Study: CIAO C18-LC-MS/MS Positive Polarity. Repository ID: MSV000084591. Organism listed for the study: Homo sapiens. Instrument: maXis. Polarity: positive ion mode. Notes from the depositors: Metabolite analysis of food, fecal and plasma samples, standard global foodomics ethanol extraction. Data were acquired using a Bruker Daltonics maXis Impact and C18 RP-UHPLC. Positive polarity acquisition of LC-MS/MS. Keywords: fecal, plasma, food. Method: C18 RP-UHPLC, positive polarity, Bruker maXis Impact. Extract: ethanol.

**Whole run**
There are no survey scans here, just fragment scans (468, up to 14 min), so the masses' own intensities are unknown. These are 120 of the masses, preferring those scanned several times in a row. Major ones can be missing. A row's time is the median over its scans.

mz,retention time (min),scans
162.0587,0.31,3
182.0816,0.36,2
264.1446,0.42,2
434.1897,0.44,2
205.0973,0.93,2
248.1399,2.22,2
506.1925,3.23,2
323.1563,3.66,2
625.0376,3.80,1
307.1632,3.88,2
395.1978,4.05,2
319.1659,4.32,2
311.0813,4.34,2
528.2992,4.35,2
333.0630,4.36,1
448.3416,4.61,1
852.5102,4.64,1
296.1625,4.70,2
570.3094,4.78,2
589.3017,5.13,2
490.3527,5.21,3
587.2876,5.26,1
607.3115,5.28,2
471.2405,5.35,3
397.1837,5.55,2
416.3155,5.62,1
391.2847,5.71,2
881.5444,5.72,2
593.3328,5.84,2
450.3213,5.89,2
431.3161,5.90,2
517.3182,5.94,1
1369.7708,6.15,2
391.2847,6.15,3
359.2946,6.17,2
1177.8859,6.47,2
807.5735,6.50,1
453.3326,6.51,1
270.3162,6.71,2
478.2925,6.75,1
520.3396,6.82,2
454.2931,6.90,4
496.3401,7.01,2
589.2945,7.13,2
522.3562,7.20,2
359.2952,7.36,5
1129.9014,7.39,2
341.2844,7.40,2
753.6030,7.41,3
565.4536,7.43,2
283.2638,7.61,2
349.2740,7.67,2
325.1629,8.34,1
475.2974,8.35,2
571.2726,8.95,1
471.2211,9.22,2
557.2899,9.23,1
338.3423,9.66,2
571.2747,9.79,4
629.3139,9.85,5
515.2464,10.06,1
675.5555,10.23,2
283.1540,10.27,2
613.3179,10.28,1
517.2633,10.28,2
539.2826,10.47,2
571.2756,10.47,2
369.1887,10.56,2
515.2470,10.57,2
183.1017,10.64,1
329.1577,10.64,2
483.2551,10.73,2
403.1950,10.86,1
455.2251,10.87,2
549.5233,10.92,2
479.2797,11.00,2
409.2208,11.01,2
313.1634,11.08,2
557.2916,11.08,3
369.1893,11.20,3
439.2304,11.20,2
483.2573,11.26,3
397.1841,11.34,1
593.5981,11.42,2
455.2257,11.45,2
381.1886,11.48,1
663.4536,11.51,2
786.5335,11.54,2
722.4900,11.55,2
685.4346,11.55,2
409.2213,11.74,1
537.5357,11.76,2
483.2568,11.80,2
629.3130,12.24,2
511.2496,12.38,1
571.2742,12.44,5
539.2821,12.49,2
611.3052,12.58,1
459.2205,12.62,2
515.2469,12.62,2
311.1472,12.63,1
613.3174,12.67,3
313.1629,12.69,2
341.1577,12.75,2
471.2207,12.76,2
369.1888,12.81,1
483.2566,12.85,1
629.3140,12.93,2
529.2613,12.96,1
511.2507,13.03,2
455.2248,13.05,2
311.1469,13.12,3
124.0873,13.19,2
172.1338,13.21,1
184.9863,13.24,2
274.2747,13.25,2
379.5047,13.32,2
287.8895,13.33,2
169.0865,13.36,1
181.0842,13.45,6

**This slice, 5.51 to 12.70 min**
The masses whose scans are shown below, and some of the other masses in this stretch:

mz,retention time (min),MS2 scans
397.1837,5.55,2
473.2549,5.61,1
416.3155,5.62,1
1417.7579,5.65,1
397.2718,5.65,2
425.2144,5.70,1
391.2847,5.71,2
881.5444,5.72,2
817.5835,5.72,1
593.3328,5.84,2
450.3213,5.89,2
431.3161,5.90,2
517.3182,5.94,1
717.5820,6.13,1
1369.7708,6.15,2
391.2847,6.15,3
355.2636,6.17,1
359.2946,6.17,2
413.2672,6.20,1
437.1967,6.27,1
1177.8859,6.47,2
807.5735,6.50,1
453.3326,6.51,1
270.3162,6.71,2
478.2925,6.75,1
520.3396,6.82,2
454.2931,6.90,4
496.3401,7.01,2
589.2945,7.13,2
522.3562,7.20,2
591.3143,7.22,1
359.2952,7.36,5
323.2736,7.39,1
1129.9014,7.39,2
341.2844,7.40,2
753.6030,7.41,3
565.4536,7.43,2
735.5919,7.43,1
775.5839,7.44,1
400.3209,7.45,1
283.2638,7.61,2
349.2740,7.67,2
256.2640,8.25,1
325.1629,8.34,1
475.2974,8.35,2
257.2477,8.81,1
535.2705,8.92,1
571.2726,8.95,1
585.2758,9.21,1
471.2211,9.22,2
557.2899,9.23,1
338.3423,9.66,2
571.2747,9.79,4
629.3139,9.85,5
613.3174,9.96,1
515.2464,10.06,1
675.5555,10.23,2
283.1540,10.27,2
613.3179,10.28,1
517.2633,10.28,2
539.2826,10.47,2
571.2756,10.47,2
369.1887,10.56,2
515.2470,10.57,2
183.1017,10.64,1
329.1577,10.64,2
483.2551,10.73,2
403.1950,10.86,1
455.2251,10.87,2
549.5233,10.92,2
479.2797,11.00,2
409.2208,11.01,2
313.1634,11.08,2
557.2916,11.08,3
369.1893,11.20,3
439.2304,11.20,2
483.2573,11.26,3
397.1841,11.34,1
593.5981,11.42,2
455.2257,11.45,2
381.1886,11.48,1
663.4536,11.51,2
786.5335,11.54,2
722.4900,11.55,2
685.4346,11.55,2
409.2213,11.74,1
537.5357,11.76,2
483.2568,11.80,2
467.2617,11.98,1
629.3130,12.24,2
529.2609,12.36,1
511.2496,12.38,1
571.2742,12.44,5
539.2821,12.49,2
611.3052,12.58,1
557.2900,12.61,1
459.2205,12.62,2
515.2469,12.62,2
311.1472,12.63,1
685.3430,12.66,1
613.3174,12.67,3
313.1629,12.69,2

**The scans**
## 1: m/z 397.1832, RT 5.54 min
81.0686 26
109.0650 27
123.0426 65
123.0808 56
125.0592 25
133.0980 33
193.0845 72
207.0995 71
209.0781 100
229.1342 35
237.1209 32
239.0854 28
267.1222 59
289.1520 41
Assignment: Fragments with one fitting formula: 133.0980 C5H13N2O2+, 109.0650 C7H9O+. Ranked ion formulas (unconfirmed): C16H25N6O6+, score 0.09.

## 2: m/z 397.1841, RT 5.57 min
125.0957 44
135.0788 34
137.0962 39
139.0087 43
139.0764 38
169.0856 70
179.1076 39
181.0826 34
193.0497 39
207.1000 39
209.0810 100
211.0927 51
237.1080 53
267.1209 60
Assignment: Ion formula probably C18H30NaO8+. This spectrum alone may not be enough to confirm it. Confidence 0.67.
Peaks: 125.0957 C8H13O+; 135.0788 C7H12NaO+; 137.0962 C9H13O+; 139.0764 C8H11O2+; 169.0856 C9H13O3+; 179.1076 C11H15O2+; 193.0497 C10H9O4+; 207.1000 C10H16NaO3+; 267.1209 C12H20NaO5+

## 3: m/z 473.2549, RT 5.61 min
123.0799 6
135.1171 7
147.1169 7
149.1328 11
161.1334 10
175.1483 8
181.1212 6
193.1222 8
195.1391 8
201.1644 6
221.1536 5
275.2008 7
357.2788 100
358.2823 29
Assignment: The ion is C24H41O7S+.

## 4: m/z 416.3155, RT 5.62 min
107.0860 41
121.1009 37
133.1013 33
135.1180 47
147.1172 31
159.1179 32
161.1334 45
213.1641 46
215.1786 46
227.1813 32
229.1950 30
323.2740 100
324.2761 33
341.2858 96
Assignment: Likely Glycolithocholic acid, CC(CCC(=O)NCC(=O)O)C1CCC2C3CCC4CC(O)CCC4(C)C3CCC12C or a close isomer (C26H43NO4, [M+H-H2O]+). Confidence 0.89. Class: Steroids and steroid derivatives.
Candidates, with the chance of each: Glycolithocholic acid, CC(CCC(=O)NCC(=O)O)C1CCC2C3CCC4CC(O)CCC4(C)C3CCC12C as [M+H-H2O]+: 0.31; CC(CCC(=O)NCC(=O)O)C1CCC2C3CCC4CC=CCC4(C)C3CCC12C as [M+H]+ (in silico): 0.03; not listed: 0.66
Peaks: 107.0860 C8H11+; 133.1013 C10H13+; 135.1180 C10H15+; 147.1172 C11H15+; 159.1179 C12H15+; 161.1334 C12H17+; 213.1641 C16H21+; 229.1950 C17H25+; 323.2740 C24H35+ loss of C2H7NO3; 341.2858 C24H37O+ loss of C2H5NO2

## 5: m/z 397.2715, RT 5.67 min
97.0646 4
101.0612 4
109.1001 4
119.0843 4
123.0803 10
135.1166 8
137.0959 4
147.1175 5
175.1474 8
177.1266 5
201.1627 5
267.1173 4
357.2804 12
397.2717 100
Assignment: Ion formula probably C24H38NaO3+. Confidence 0.56.
Peaks: 97.0646 C6H9O+; 135.1166 C10H15+; 137.0959 C9H13O+; 147.1175 C11H15+; 357.2804 C24H37O2+ loss of HNaO; 397.2717 precursor

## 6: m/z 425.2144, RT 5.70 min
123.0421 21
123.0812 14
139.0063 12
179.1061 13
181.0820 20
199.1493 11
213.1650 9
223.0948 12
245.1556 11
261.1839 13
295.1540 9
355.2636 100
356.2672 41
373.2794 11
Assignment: Ion formula probably C20H34NaO8+. This spectrum alone may not be enough to confirm it. Much of the strong signal is not assigned to this ion.

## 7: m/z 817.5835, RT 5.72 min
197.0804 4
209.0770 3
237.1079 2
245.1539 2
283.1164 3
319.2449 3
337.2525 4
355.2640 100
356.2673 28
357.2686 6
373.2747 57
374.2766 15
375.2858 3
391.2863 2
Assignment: The ion is C48H81O10+. Confidence 1.00.
Peaks: 337.2525 C24H33O+; 355.2640 C24H35O2+; 373.2747 C24H37O3+

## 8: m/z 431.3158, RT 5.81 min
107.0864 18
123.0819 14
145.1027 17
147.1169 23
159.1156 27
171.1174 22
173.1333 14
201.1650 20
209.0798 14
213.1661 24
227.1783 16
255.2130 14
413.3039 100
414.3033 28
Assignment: The ion is C27H43O4+. A better scan would help confirm this.

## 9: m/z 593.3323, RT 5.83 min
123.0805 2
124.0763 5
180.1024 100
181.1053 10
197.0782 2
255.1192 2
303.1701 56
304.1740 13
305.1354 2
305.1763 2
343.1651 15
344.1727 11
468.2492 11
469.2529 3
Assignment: [M+H]+ of C33H44N4O6; best candidate, uncertain: Urobilinogen, CCC1=C(C)C(Cc2[nH]c(Cc3[nH]c(CC4NC(=O)C(C)=C4CC)c(C)c3CCC(=O)O)c(CCC(=O)O)c2C)NC1=O. Confidence 0.65.
Candidates for C33H44N4O6 [M+H]+, with the chance of each: Urobilinogen, CCC1=C(C)C(Cc2[nH]c(Cc3[nH]c(CC4NC(=O)C(C)=C4CC)c(C)c3CCC(=O)O)c(CCC(=O)O)c2C)NC1=O: 0.65; CCC1=C(C)C(Cc2[nH]c(Cc3[nH]c(CC4NC(=O)C(CC)=C4C)c(C)c3CCC(=O)O)c(CCC(=O)O)c2C)NC1=O: 0.06; not listed: 0.29
Peaks: 124.0763 C7H10NO+; 180.1024 C10H14NO2+; 303.1701 C17H23N2O3+; 343.1651 C19H23N2O4+; 344.1727 C19H24N2O4+•; 468.2492 C26H34N3O5+

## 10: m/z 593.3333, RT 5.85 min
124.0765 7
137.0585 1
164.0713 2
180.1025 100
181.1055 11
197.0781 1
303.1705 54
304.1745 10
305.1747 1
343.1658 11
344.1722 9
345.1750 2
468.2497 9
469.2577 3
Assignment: [M+H]+ of C33H44N4O6; best candidate, uncertain: Urobilinogen, CCC1=C(C)C(Cc2[nH]c(Cc3[nH]c(CC4NC(=O)C(C)=C4CC)c(C)c3CCC(=O)O)c(CCC(=O)O)c2C)NC1=O. Confidence 0.65.
Candidates for C33H44N4O6 [M+H]+, with the chance of each: Urobilinogen, CCC1=C(C)C(Cc2[nH]c(Cc3[nH]c(CC4NC(=O)C(C)=C4CC)c(C)c3CCC(=O)O)c(CCC(=O)O)c2C)NC1=O: 0.65; CCC1=C(C)C(Cc2[nH]c(Cc3[nH]c(CC4NC(=O)C(CC)=C4C)c(C)c3CCC(=O)O)c(CCC(=O)O)c2C)NC1=O: 0.06; not listed: 0.29
Peaks: 124.0765 C7H10NO+; 180.1025 C10H14NO2+; 303.1705 C17H23N2O3+; 343.1658 C19H23N2O4+; 468.2497 C26H34N3O5+

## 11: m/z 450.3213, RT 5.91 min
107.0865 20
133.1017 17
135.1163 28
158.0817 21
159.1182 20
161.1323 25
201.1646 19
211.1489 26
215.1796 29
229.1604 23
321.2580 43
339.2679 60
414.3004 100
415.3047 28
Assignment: Likely Glycoursodeoxycholic acid, CC(CCC(=O)NCC(=O)O)C1CCC2C3C(O)CC4CC(O)CCC4(C)C3CCC12C (C26H43NO5, [M+H]+). Confidence 0.82.
Candidates for C26H43NO5 [M+H]+, with the chance of each: Glycoursodeoxycholic acid, CC(CCC(=O)NCC(=O)O)C1CCC2C3C(O)CC4CC(O)CCC4(C)C3CCC12C: 0.82; glycodeoxycholic acid, CC(CCC(=O)NCC(=O)O)C1CCC2C3CCC4CC(O)CCC4(C)C3CC(O)C12C: 0.03; not listed: 0.15
Peaks: 107.0865 C8H11+; 133.1017 C10H13+; 135.1163 C10H15+; 158.0817 C7H12NO3+ (*C(C)CCC(=O)NCC(=O)O); 159.1182 C12H15+; 161.1323 C12H17+; 201.1646 C15H21+; 211.1489 C16H19+; 215.1796 C16H23+; 321.2580 C24H33+; 339.2679 C24H35O+; 414.3004 C26H40NO3+ loss of 2 H2O

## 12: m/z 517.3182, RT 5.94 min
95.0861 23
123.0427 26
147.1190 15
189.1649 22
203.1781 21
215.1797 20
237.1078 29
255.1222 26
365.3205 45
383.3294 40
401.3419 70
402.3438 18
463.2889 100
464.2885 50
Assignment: Ion formula probably C27H49O7S+.

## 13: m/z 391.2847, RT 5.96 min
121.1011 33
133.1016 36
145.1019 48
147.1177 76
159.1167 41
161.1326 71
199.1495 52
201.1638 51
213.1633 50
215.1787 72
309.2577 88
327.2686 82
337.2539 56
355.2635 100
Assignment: 12-Ketolithocholic acid, C24H38O4, [M+H]+, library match (level 2). SMILES CC(CCC(=O)O)C1CCC2C3CCC4CC(O)CCC4(C)C3CC(=O)C12C.
Peaks: 133.1016 C10H13+; 145.1019 C11H13+; 147.1177 C11H15+; 159.1167 C12H15+; 161.1326 C12H17+; 199.1495 C15H19+; 201.1638 C15H21+; 309.2577 C23H33+; 327.2686 C23H35O+ loss of CH2O2 + H2O; 337.2539 C24H33O+ loss of 3 H2O; 355.2635 C24H35O2+ loss of 2 H2O

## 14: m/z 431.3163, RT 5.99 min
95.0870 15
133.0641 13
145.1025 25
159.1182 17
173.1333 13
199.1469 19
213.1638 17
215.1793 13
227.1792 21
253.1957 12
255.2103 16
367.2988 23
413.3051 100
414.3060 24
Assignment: Likely CC(CCCC(CO)C(=O)O)C1CCC2C3C(O)CC4CC(O)CCC4(C)C3CC(O)C12C or a close isomer (C27H46O6, [M+H-2H2O]+). Confidence 0.87. Class: Steroids and steroid derivatives.
Candidates for C27H46O6 [M+H-2H2O]+, with the chance of each: CC(CCCC(CO)C(=O)O)C1CCC2C3C(O)CC4CC(O)CCC4(C)C3CC(O)C12C: 0.31; CC(CCC(O)C(C)C(=O)O)C1CCC2C3C(O)CC4CC(O)CCC4(C)C3CC(O)C12C: 0.07; CC(CC(O)CC(C)C1CCC2C3C(O)CC4CC(O)CCC4(C)C3CC(O)C12C)C(=O)O: 0.04; not listed: 0.58
Peaks: 145.1025 C11H13+; 159.1182 C12H15+; 173.1333 C13H17+; 213.1638 C16H21+; 215.1793 C16H23+; 227.1792 C17H23+; 253.1957 C19H25+; 413.3051 C27H41O3+ loss of H2O

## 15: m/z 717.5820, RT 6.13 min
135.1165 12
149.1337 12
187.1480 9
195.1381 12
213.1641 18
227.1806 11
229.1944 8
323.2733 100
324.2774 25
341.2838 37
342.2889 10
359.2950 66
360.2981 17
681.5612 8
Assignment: Possibly a dimer of the ion at 359.2950.

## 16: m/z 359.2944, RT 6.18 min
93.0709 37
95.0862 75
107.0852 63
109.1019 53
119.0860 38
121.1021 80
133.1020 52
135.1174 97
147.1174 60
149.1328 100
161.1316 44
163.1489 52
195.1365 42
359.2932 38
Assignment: [M+H-H2O]+ of C24H40O3; best candidate, uncertain: Lithocholic acid, CC(CCC(=O)O)C1CCC2C3CCC4CC(O)CCC4(C)C3CCC12C. Confidence 0.59.
Candidates for C24H40O3 [M+H-H2O]+, with the chance of each: Lithocholic acid, CC(CCC(=O)O)C1CCC2C3CCC4CC(O)CCC4(C)C3CCC12C: 0.59; CC(CCC(=O)O)C1CCC2C3CCC4CCCC(O)C4(C)C3CCC12C: 0.04; 7alpha-Hydroxy-5beta-cholan-24-oic Acid, CC(CCC(=O)O)C1CCC2C3C(O)CC4CCCCC4(C)C3CCC12C: 0.03; not listed: 0.34
Peaks: 93.0709 C7H9+; 95.0862 C7H11+; 107.0852 C8H11+; 109.1019 C8H13+; 119.0860 C9H11+; 133.1020 C10H13+; 135.1174 C10H15+; 147.1174 C11H15+; 149.1328 C11H17+; 163.1489 C12H19+; 359.2932 precursor

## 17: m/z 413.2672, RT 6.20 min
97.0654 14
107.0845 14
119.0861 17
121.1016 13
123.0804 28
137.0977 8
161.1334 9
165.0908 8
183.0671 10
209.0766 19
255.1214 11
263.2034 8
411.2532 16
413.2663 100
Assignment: This mass peaks at the same time as that of scan 13, and together they fit one molecule, C24H38O4, as [M+H]+ there and [M+Na]+ here. So this ion is probably C24H38NaO4+.
Peaks: 97.0654 C6H9O+; 119.0861 C9H11+; 161.1334 C12H17+; 165.0908 C10H13O2+; 413.2663 precursor

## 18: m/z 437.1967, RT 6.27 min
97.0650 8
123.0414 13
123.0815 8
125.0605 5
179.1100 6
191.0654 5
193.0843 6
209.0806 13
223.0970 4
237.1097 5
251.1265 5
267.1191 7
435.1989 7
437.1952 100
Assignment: Fragments with one fitting formula: 125.0605 C7H9O2+, 97.0650 C6H9O+.

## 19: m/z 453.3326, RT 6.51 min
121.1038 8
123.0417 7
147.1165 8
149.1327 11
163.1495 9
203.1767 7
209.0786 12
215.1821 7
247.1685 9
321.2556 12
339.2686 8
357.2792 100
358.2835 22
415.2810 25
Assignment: Fragments with one fitting formula: 149.1327 C11H17+. Ranked ion formulas (unconfirmed): C25H45N2O5+, score 0.29.

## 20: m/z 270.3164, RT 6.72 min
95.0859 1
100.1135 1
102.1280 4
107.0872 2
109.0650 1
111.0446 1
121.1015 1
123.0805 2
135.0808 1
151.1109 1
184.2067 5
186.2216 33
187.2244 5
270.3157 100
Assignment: The ion is C18H40N+. A better scan would help confirm this. Confidence 0.97.
Peaks: 102.1280 C6H16N+; 184.2067 C12H26N+ loss of C6H14; 186.2216 C12H28N+ loss of C6H12; 270.3157 precursor

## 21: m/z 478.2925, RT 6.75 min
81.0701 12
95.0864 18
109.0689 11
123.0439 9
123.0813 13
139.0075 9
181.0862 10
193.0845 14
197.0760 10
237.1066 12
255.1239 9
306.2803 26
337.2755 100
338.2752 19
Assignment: Fragments are those of a lysophosphatidylethanolamine. Mass fits LPE 18:2, C23H44NO7P, as [M+H]+.
Peaks: 81.0701 C6H9+; 95.0864 C7H11+; 306.2803 C20H36NO+; 337.2755 C21H37O3+

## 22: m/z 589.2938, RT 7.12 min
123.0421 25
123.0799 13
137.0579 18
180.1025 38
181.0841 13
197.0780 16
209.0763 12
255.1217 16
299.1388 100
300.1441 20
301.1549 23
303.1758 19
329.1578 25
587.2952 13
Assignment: Unknown.

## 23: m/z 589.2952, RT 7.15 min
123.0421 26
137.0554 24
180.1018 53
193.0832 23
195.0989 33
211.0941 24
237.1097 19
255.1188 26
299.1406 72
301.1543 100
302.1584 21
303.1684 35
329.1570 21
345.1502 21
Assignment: Unknown.

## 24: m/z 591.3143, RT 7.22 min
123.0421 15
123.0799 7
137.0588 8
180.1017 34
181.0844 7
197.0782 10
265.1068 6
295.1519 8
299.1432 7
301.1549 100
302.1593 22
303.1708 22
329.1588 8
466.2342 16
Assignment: Not annotated.

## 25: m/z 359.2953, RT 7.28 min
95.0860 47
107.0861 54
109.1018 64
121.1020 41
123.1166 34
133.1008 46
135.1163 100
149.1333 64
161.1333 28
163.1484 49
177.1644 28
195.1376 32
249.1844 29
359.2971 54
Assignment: [M+H-H2O]+ of C24H40O3; best candidate, uncertain: Lithocholic acid, CC(CCC(=O)O)C1CCC2C3CCC4CC(O)CCC4(C)C3CCC12C. Confidence 0.59.
Candidates for C24H40O3 [M+H-H2O]+, with the chance of each: Lithocholic acid, CC(CCC(=O)O)C1CCC2C3CCC4CC(O)CCC4(C)C3CCC12C: 0.59; CC(CCC(=O)O)C1CCC2C3CCC4CCCC(O)C4(C)C3CCC12C: 0.04; 7alpha-Hydroxy-5beta-cholan-24-oic Acid, CC(CCC(=O)O)C1CCC2C3C(O)CC4CCCCC4(C)C3CCC12C: 0.03; not listed: 0.34
Peaks: 95.0860 C7H11+; 107.0861 C8H11+; 109.1018 C8H13+; 123.1166 C9H15+; 133.1008 C10H13+; 135.1163 C10H15+; 149.1333 C11H17+; 161.1333 C12H17+; 163.1484 C12H19+; 177.1644 C13H21+; 195.1376 C12H19O2+; 359.2971 precursor

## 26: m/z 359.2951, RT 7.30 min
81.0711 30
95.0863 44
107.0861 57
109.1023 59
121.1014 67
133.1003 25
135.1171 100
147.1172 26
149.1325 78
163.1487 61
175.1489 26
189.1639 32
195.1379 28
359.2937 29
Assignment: [M+H-H2O]+ of C24H40O3; a weak lead is Lithocholic acid, CC(CCC(=O)O)C1CCC2C3CCC4CC(O)CCC4(C)C3CCC12C or something close to it. Confidence 0.53. Class: Steroids and steroid derivatives.
Candidates for C24H40O3 [M+H-H2O]+, with the chance of each: Lithocholic acid, CC(CCC(=O)O)C1CCC2C3CCC4CC(O)CCC4(C)C3CCC12C: 0.47; CC(CCC(=O)O)C1CCC2C3CCC4CCCC(O)C4(C)C3CCC12C: 0.04; CC(CCC1CCC2C3CCC4CC(O)CCC4(C)C3CCC12C)C(=O)O: 0.03; not listed: 0.46
Peaks: 95.0863 C7H11+; 107.0861 C8H11+; 109.1023 C8H13+; 135.1171 C10H15+; 147.1172 C11H15+; 149.1325 C11H17+; 163.1487 C12H19+; 175.1489 C13H19+; 189.1639 C14H21+; 195.1379 C12H19O2+; 359.2937 precursor

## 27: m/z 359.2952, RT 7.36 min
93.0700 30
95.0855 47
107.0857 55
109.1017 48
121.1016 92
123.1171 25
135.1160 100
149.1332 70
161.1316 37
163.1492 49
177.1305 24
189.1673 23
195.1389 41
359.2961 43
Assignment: [M+H-H2O]+ of C24H40O3; best candidate, uncertain: Lithocholic acid, CC(CCC(=O)O)C1CCC2C3CCC4CC(O)CCC4(C)C3CCC12C. Confidence 0.58.
Candidates for C24H40O3 [M+H-H2O]+, with the chance of each: Lithocholic acid, CC(CCC(=O)O)C1CCC2C3CCC4CC(O)CCC4(C)C3CCC12C: 0.58; CC(CCC(=O)O)C1CCC2C3CCC4CCCC(O)C4(C)C3CCC12C: 0.04; 7alpha-Hydroxy-5beta-cholan-24-oic Acid, CC(CCC(=O)O)C1CCC2C3C(O)CC4CCCCC4(C)C3CCC12C: 0.03; not listed: 0.35
Peaks: 93.0700 C7H9+; 95.0855 C7H11+; 107.0857 C8H11+; 109.1017 C8H13+; 123.1171 C9H15+; 149.1332 C11H17+; 163.1492 C12H19+; 195.1389 C12H19O2+; 359.2961 precursor

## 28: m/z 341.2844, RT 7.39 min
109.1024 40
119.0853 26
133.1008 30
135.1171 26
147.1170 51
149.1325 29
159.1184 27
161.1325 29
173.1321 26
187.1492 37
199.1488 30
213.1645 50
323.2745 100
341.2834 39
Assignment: Comes out with scan 25, and together they fit one molecule, C24H40O3, as [M+H-H2O]+ there and [M+H-2H2O]+ here. So this ion is probably C24H37O+.
Candidates, with the chance of each: CC(CCC=O)C1CCC2C3C(O)CC4CCCCC4(C)C3CC(O)C12C as [M+H-2H2O]+: 0.06; CC(CCC=O)C1CCC2C3CCC4CC(=O)CCC4(C)C3CCC12C as [M+H-H2O]+: 0.05; Lithocholic acid, CC(CCC(=O)O)C1CCC2C3CCC4CC(O)CCC4(C)C3CCC12C as [M+H-2H2O]+: 0.04; CC(CCC=O)C1CCC2C3CC(O)C4CC(O)CCC4(C)C3CCC12C as [M+H-2H2O]+: 0.03; not listed: 0.82
Peaks: 109.1024 C8H13+; 119.0853 C9H11+; 133.1008 C10H13+; 135.1171 C10H15+; 147.1170 C11H15+; 149.1325 C11H17+; 161.1325 C12H17+; 173.1321 C13H17+; 187.1492 C14H19+; 199.1488 C15H19+; 213.1645 C16H21+; 323.2745 C24H35+ loss of H2O; 341.2834 precursor

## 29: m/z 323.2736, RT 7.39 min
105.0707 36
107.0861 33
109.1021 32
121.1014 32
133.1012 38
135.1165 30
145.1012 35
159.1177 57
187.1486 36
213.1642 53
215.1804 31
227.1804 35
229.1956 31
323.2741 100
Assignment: Ion formula probably C24H35+. Confidence 0.76.
Candidates for C24H38O2 [M+H-2H2O]+, with the chance of each: CC(CCC=O)C1CCC2C3CCC4CC(=O)CCC4(C)C3CCC12C: 0.19; CC(CCC=O)C1CCC2C3C(=O)CC4CCCCC4(C)C3CCC12C: 0.10; CC(CCC=O)C1CCC2C3CCC4CCCCC4(C)C3CC(=O)C12C: 0.06; not listed: 0.65
Peaks: 105.0707 C8H9+; 107.0861 C8H11+; 109.1021 C8H13+; 133.1012 C10H13+; 135.1165 C10H15+; 145.1012 C11H13+; 159.1177 C12H15+; 187.1486 C14H19+; 213.1642 C16H21+; 215.1804 C16H23+; 227.1804 C17H23+ loss of C7H12; 229.1956 C17H25+ loss of C7H10; 323.2741 precursor

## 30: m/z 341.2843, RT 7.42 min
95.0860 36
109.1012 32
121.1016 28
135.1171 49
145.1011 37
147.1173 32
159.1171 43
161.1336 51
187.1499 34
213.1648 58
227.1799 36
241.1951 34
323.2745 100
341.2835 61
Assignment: Appears at about the same time as scan 25, and together they fit one molecule, C24H40O3, as [M+H-H2O]+ there and [M+H-2H2O]+ here. That would make the ion C24H37O+.
Candidates, with the chance of each: CC(CCC=O)C1CCC2C3CCC4CC(O)CCC4(C)C3=CCC12C as [M+H-H2O]+: 0.04; CC(=O)CCCC1CCC2C3CC=C4CC(O)CCC4(C)C3CCC12C as [M+H-H2O]+: 0.03; Lithocholic acid, CC(CCC(=O)O)C1CCC2C3CCC4CC(O)CCC4(C)C3CCC12C as [M+H-2H2O]+: 0.03; not listed: 0.90
Peaks: 95.0860 C7H11+; 109.1012 C8H13+; 135.1171 C10H15+; 145.1011 C11H13+; 147.1173 C11H15+; 159.1171 C12H15+; 161.1336 C12H17+; 213.1648 C16H21+; 227.1799 C17H23+; 241.1951 C18H25+; 323.2745 C24H35+ loss of H2O; 341.2835 precursor

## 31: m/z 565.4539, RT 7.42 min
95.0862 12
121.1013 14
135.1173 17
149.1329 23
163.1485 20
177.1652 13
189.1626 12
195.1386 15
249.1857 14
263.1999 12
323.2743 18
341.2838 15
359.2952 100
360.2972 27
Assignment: Fragments with one fitting formula: 163.1485 C12H19+, 149.1329 C11H17+, 135.1173 C10H15+, 95.0862 C7H11+.

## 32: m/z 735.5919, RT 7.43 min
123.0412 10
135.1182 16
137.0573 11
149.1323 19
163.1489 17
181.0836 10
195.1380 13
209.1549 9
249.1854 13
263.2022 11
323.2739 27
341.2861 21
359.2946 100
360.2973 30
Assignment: Ion formula probably C48H79O5+. Confidence 0.58.
Candidates for C48H78O5 [M+H]+, with the chance of each: CC(CCC(=O)OC1CCC2(C)C(CCC3C2CCC2(C)C(C(C)CCC(=O)O)CCC32)C1)C1CCC2C3CCC4CC(O)CCC4(C)C3CCC12C: 0.41; not listed: 0.59
Peaks: 135.1182 C10H15+; 149.1323 C11H17+; 163.1489 C12H19+; 195.1380 C12H19O2+; 209.1549 C13H21O2+; 249.1854 C16H25O2+; 263.2022 C17H27O2+; 323.2739 C24H35+; 341.2861 C24H37O+; 359.2946 C24H39O2+

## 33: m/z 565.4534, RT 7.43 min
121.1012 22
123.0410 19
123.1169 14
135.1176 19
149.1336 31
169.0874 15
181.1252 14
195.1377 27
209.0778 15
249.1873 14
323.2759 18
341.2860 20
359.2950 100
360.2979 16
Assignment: Fragments with one fitting formula: 135.1176 C10H15+, 123.1169 C9H15+.

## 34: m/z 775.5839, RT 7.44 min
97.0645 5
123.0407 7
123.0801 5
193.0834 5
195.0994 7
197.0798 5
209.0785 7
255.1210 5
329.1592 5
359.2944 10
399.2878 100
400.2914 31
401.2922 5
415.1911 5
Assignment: Elutes with scan 25, and the two masses fit one molecule, C24H40O3, as [M+H-H2O]+ there and [2M+Na]+ here. That would make the ion C48H80NaO6+.
Peaks: 97.0645 C6H9O+; 193.0834 C9H14NaO3+; 399.2878 C24H40NaO3+

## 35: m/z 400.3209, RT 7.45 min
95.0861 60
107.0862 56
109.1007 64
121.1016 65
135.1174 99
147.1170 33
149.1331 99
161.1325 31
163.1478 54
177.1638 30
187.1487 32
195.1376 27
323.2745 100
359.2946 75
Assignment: The ion is C26H42NO2+. A better scan would help confirm this. Confidence 0.93.
Peaks: 95.0861 C7H11+; 107.0862 C8H11+; 109.1007 C8H13+; 135.1174 C10H15+; 147.1170 C11H15+; 149.1331 C11H17+; 161.1325 C12H17+; 163.1478 C12H19+; 177.1638 C13H21+; 187.1487 C14H19+; 195.1376 C12H19O2+; 323.2745 C24H35+ loss of C2H7NO2; 359.2946 C24H39O2+ loss of C2H3N

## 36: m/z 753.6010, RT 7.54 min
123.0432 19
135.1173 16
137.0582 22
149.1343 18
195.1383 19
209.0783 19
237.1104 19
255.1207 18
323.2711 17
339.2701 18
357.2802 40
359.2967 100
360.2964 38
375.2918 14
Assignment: This mass peaks at the same time as that of scan 25, and the two masses fit one molecule, C24H40O3, as [M+H-H2O]+ there and [2M+H]+ here. The ion is then C48H81O6+.
Peaks: 135.1173 C10H15+; 195.1383 C12H19O2+; 339.2701 C24H35O+; 357.2802 C24H37O2+; 359.2967 C24H39O2+; 375.2918 C24H39O3+

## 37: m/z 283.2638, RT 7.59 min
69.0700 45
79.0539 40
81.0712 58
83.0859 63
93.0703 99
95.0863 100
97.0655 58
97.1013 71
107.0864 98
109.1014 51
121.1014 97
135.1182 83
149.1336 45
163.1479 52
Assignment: C18H35O2+; most likely C18H34O2 as [M+H]+. No structure assigned. Confidence 0.85.
Peaks: 69.0700 C5H9+; 79.0539 C6H7+; 83.0859 C6H11+; 93.0703 C7H9+; 95.0863 C7H11+; 97.0655 C6H9O+; 97.1013 C7H13+; 107.0864 C8H11+; 109.1014 C8H13+; 149.1336 C11H17+

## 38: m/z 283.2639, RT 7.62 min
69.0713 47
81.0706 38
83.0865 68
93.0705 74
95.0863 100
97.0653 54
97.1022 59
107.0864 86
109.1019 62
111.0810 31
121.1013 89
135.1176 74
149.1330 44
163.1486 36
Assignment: C18H35O2+; most likely C18H34O2 as [M+H]+. No structure assigned. Confidence 0.85.
Peaks: 81.0706 C6H9+; 83.0865 C6H11+; 93.0705 C7H9+; 95.0863 C7H11+; 97.0653 C6H9O+; 97.1022 C7H13+; 107.0864 C8H11+; 109.1019 C8H13+; 111.0810 C7H11O+; 135.1176 C10H15+; 149.1330 C11H17+

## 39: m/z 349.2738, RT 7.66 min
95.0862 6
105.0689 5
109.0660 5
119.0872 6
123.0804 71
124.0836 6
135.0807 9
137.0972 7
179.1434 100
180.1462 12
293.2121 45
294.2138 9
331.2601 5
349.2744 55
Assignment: C22H37O3+; most likely C22H36O3 as [M+H]+. No structure assigned. Confidence 0.78.
Candidates for C22H36O3 [M+H]+, with the chance of each: 12,15-Epoxy-13,14-dimethyleicosa-10,12,14-trienoic acid, CCCCCc1oc(C=CCCCCCCCCC(=O)O)c(C)c1C: 0.38; not listed: 0.62
Peaks: 95.0862 C7H11+; 109.0660 C7H9O+; 135.0807 C9H11O+; 137.0972 C9H13O+; 179.1434 C12H19O+; 293.2121 C18H29O3+ loss of C4H8; 349.2744 precursor

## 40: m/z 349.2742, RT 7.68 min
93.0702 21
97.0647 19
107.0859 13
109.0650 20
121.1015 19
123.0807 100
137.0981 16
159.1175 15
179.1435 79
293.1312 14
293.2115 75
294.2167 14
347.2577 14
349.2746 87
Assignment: C22H37O3+; most likely C22H36O3 as [M+H]+. No structure assigned. Confidence 0.86.
Peaks: 93.0702 C7H9+; 97.0647 C6H9O+; 107.0859 C8H11+; 109.0650 C7H9O+; 159.1175 C12H15+; 179.1435 C12H19O+; 293.2115 C18H29O3+ loss of C4H8; 349.2746 precursor

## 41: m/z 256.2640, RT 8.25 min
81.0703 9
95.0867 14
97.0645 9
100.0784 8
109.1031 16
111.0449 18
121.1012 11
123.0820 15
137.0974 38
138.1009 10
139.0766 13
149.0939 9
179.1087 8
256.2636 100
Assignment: The ion is C16H34NO+. A better scan would help confirm this.

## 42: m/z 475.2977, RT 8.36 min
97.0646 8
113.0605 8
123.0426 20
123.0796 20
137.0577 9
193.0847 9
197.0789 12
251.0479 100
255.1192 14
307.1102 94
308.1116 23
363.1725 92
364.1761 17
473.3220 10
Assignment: C28H44O4P+; most likely C28H43O4P as [M+H]+. No structure assigned. A better scan would help confirm this. Confidence 0.82.
Candidates for C28H43O4P [M+H]+, with the chance of each: bis(2,4-ditert-butylphenyl) hydrogen phosphate, CC(C)(C)c1ccc(OP(=O)(O)Oc2ccc(C(C)(C)C)cc2C(C)(C)C)c(C(C)(C)C)c1: 0.36; bis(2,6-ditert-butylphenyl) hydrogen phosphate, CC(C)(C)c1cccc(C(C)(C)C)c1OP(=O)(O)Oc1c(C(C)(C)C)cccc1C(C)(C)C: 0.05; bis(4-tert-butylphenyl) 2-ethylhexyl phosphate, CCCCC(CC)COP(=O)(Oc1ccc(C(C)(C)C)cc1)Oc1ccc(C(C)(C)C)cc1: 0.03; CC(C)(C)CC(C)(C)c1ccc(OP(=O)(O)Oc2ccc(C(C)(C)CC(C)(C)C)cc2)cc1: 0.03; not listed: 0.53
Peaks: 97.0646 C6H9O+; 251.0479 C12H12O4P+; 307.1102 C16H20O4P+; 363.1725 C20H28O4P+

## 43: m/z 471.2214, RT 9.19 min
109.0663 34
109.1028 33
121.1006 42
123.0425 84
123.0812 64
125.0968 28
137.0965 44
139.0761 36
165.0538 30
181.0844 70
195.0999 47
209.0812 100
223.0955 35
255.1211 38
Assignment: Fragments with one fitting formula: 139.0761 C8H11O2+, 137.0965 C9H13O+, 125.0968 C8H13O+.

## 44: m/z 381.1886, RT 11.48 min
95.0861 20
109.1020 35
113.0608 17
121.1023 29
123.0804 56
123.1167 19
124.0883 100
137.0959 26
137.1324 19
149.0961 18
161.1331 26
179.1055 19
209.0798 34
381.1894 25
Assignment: C18H30NaO7+; most likely C18H30O7 as [M+Na]+. No structure assigned. A better scan would help confirm this. Confidence 0.82.
Peaks: 95.0861 C7H11+; 109.1020 C8H13+; 113.0608 C6H9O2+; 123.1167 C9H15+; 137.0959 C9H13O+; 137.1324 C10H17+; 149.0961 C10H13O+; 161.1331 C12H17+; 179.1055 C9H16NaO2+; 381.1894 precursor

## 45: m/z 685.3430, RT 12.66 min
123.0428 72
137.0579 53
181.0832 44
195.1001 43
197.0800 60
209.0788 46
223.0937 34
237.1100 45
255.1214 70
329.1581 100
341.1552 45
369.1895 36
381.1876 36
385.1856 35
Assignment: Best formula C37H42F2N8O3 as [M+H]+; not identified further.
Peaks: 329.1581 C18H19F2N4+; 369.1895 C21H23F2N4+; 385.1856 C21H23F2N4O+

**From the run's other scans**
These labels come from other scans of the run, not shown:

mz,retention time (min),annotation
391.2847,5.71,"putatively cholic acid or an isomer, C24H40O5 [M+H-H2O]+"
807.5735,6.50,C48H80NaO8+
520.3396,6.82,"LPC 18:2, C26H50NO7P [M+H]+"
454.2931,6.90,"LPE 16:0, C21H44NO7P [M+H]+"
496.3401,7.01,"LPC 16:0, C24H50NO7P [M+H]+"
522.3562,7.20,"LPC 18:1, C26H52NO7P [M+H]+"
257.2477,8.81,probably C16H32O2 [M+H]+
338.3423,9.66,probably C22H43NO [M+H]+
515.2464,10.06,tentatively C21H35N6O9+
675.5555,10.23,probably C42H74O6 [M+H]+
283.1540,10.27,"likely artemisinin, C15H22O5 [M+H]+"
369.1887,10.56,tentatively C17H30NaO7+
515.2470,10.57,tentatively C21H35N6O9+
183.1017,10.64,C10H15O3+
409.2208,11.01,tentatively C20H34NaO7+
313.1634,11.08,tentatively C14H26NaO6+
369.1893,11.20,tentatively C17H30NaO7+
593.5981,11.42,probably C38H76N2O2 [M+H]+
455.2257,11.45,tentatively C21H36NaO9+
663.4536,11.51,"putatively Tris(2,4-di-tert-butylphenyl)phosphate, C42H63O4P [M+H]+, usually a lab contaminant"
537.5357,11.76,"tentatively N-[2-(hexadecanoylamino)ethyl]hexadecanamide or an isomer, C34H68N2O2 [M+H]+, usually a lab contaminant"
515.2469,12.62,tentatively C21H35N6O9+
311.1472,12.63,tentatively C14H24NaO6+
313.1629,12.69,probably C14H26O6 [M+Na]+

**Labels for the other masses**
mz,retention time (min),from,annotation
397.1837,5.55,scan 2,tentatively C18H30NaO8+
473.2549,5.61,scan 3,probably C24H41O7S+
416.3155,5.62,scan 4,"likely Glycolithocholic acid or an isomer, C26H43NO4 [M+H-H2O]+"
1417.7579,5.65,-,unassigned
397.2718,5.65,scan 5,tentatively C24H38NaO3+
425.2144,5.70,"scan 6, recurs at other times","tentatively C20H34NaO8+ (the spectrum may be mixed) (perhaps background, or a peak's tail)"
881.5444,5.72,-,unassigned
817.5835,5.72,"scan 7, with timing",probably [2M+H]+ of the molecule that gives 391.2847 (putatively cholic acid or an isomer)
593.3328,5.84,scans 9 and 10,"tentatively Urobilinogen, C33H44N4O6 [M+H]+"
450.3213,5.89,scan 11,"likely Glycoursodeoxycholic acid, C26H43NO5 [M+H]+"
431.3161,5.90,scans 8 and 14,"likely CC(CCCC(CO)C(=O)O)C1CCC2C3C(O)CC4CC(O)CCC4(C)C3CC(O)C12C or an isomer, C27H46O6 [M+H-2H2O]+"
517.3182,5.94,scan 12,tentatively C27H49O7S+
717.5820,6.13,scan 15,unassigned
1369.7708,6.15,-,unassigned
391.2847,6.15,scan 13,"putatively 12-Ketolithocholic acid, C24H38O4 [M+H]+"
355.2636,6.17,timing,probably [M+H-2H2O]+ of the molecule that gives 391.2847 (putatively 12-Ketolithocholic acid)
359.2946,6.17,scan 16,"tentatively Lithocholic acid, C24H40O3 [M+H-H2O]+"
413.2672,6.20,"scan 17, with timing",probably [M+Na]+ of the molecule that gives 391.2847 (putatively 12-Ketolithocholic acid)
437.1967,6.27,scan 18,unassigned
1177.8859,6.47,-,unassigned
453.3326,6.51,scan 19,unassigned
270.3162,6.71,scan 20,probably C18H40N+
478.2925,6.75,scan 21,"LPE 18:2, C23H44NO7P [M+H]+"
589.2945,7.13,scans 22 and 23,unassigned
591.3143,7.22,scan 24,unassigned
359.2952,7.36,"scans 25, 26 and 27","tentatively Lithocholic acid, C24H40O3 [M+H-H2O]+"
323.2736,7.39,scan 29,tentatively C24H35+
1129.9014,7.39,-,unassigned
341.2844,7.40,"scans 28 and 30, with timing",probably [M+H-2H2O]+ of the molecule that gives 359.2952 (tentatively Lithocholic acid)
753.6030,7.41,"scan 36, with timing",probably [2M+H]+ of the molecule that gives 359.2952 (tentatively Lithocholic acid)
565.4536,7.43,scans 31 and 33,unassigned
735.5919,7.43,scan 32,tentatively C48H79O5+
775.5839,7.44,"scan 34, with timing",probably [2M+Na]+ of the molecule that gives 359.2952 (tentatively Lithocholic acid)
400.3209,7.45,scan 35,probably C26H42NO2+
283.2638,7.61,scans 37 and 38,probably C18H34O2 [M+H]+
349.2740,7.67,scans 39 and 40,probably C22H36O3 [M+H]+
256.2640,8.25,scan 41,probably C16H34NO+
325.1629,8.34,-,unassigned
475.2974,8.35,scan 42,probably C28H43O4P [M+H]+
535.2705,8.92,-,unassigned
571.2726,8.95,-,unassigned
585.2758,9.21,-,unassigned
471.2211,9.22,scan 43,unassigned
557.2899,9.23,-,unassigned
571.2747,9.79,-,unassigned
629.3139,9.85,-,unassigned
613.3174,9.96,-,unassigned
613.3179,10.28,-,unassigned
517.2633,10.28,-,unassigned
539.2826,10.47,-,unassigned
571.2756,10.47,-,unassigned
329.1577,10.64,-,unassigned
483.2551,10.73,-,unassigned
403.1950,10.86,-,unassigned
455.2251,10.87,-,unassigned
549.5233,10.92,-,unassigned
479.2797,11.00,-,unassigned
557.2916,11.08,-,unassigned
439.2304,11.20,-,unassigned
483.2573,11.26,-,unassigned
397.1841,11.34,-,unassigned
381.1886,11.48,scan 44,probably C18H30O7 [M+Na]+
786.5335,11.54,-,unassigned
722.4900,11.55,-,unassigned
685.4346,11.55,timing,"probably [M+Na]+ of the molecule that gives 663.4536 (putatively Tris(2,4-di-tert-butylphenyl)phosphate), usually a lab contaminant"
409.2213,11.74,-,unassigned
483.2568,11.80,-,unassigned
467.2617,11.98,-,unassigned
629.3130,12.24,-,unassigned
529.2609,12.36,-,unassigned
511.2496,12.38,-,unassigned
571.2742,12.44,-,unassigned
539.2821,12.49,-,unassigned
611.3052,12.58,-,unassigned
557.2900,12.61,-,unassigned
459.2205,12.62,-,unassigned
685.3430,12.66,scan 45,probably C37H42F2N8O3 [M+H]+
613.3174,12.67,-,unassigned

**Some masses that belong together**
- At 5.71 min, 2 masses probably come from one molecule, putatively cholic acid or an isomer (C24H40O5): 391.2847 [M+H-H2O]+ and 817.5835 [2M+H]+.
- At 6.15 min, 3 masses probably come from one molecule, putatively 12-Ketolithocholic acid (C24H38O4): 391.2847 [M+H]+, 413.2672 [M+Na]+ and 355.2636 [M+H-2H2O]+.
- At 7.36 min, 4 masses probably come from one molecule, tentatively Lithocholic acid (C24H40O3): 359.2952 [M+H-H2O]+, 341.2844 [M+H-2H2O]+, 753.6030 [2M+H]+ and 775.5839 [2M+Na]+.
- At 11.51 min, 2 masses probably come from one molecule, putatively Tris(2,4-di-tert-butylphenyl)phosphate (C42H63O4P), usually a lab contaminant: 663.4536 [M+H]+ and 685.4346 [M+Na]+.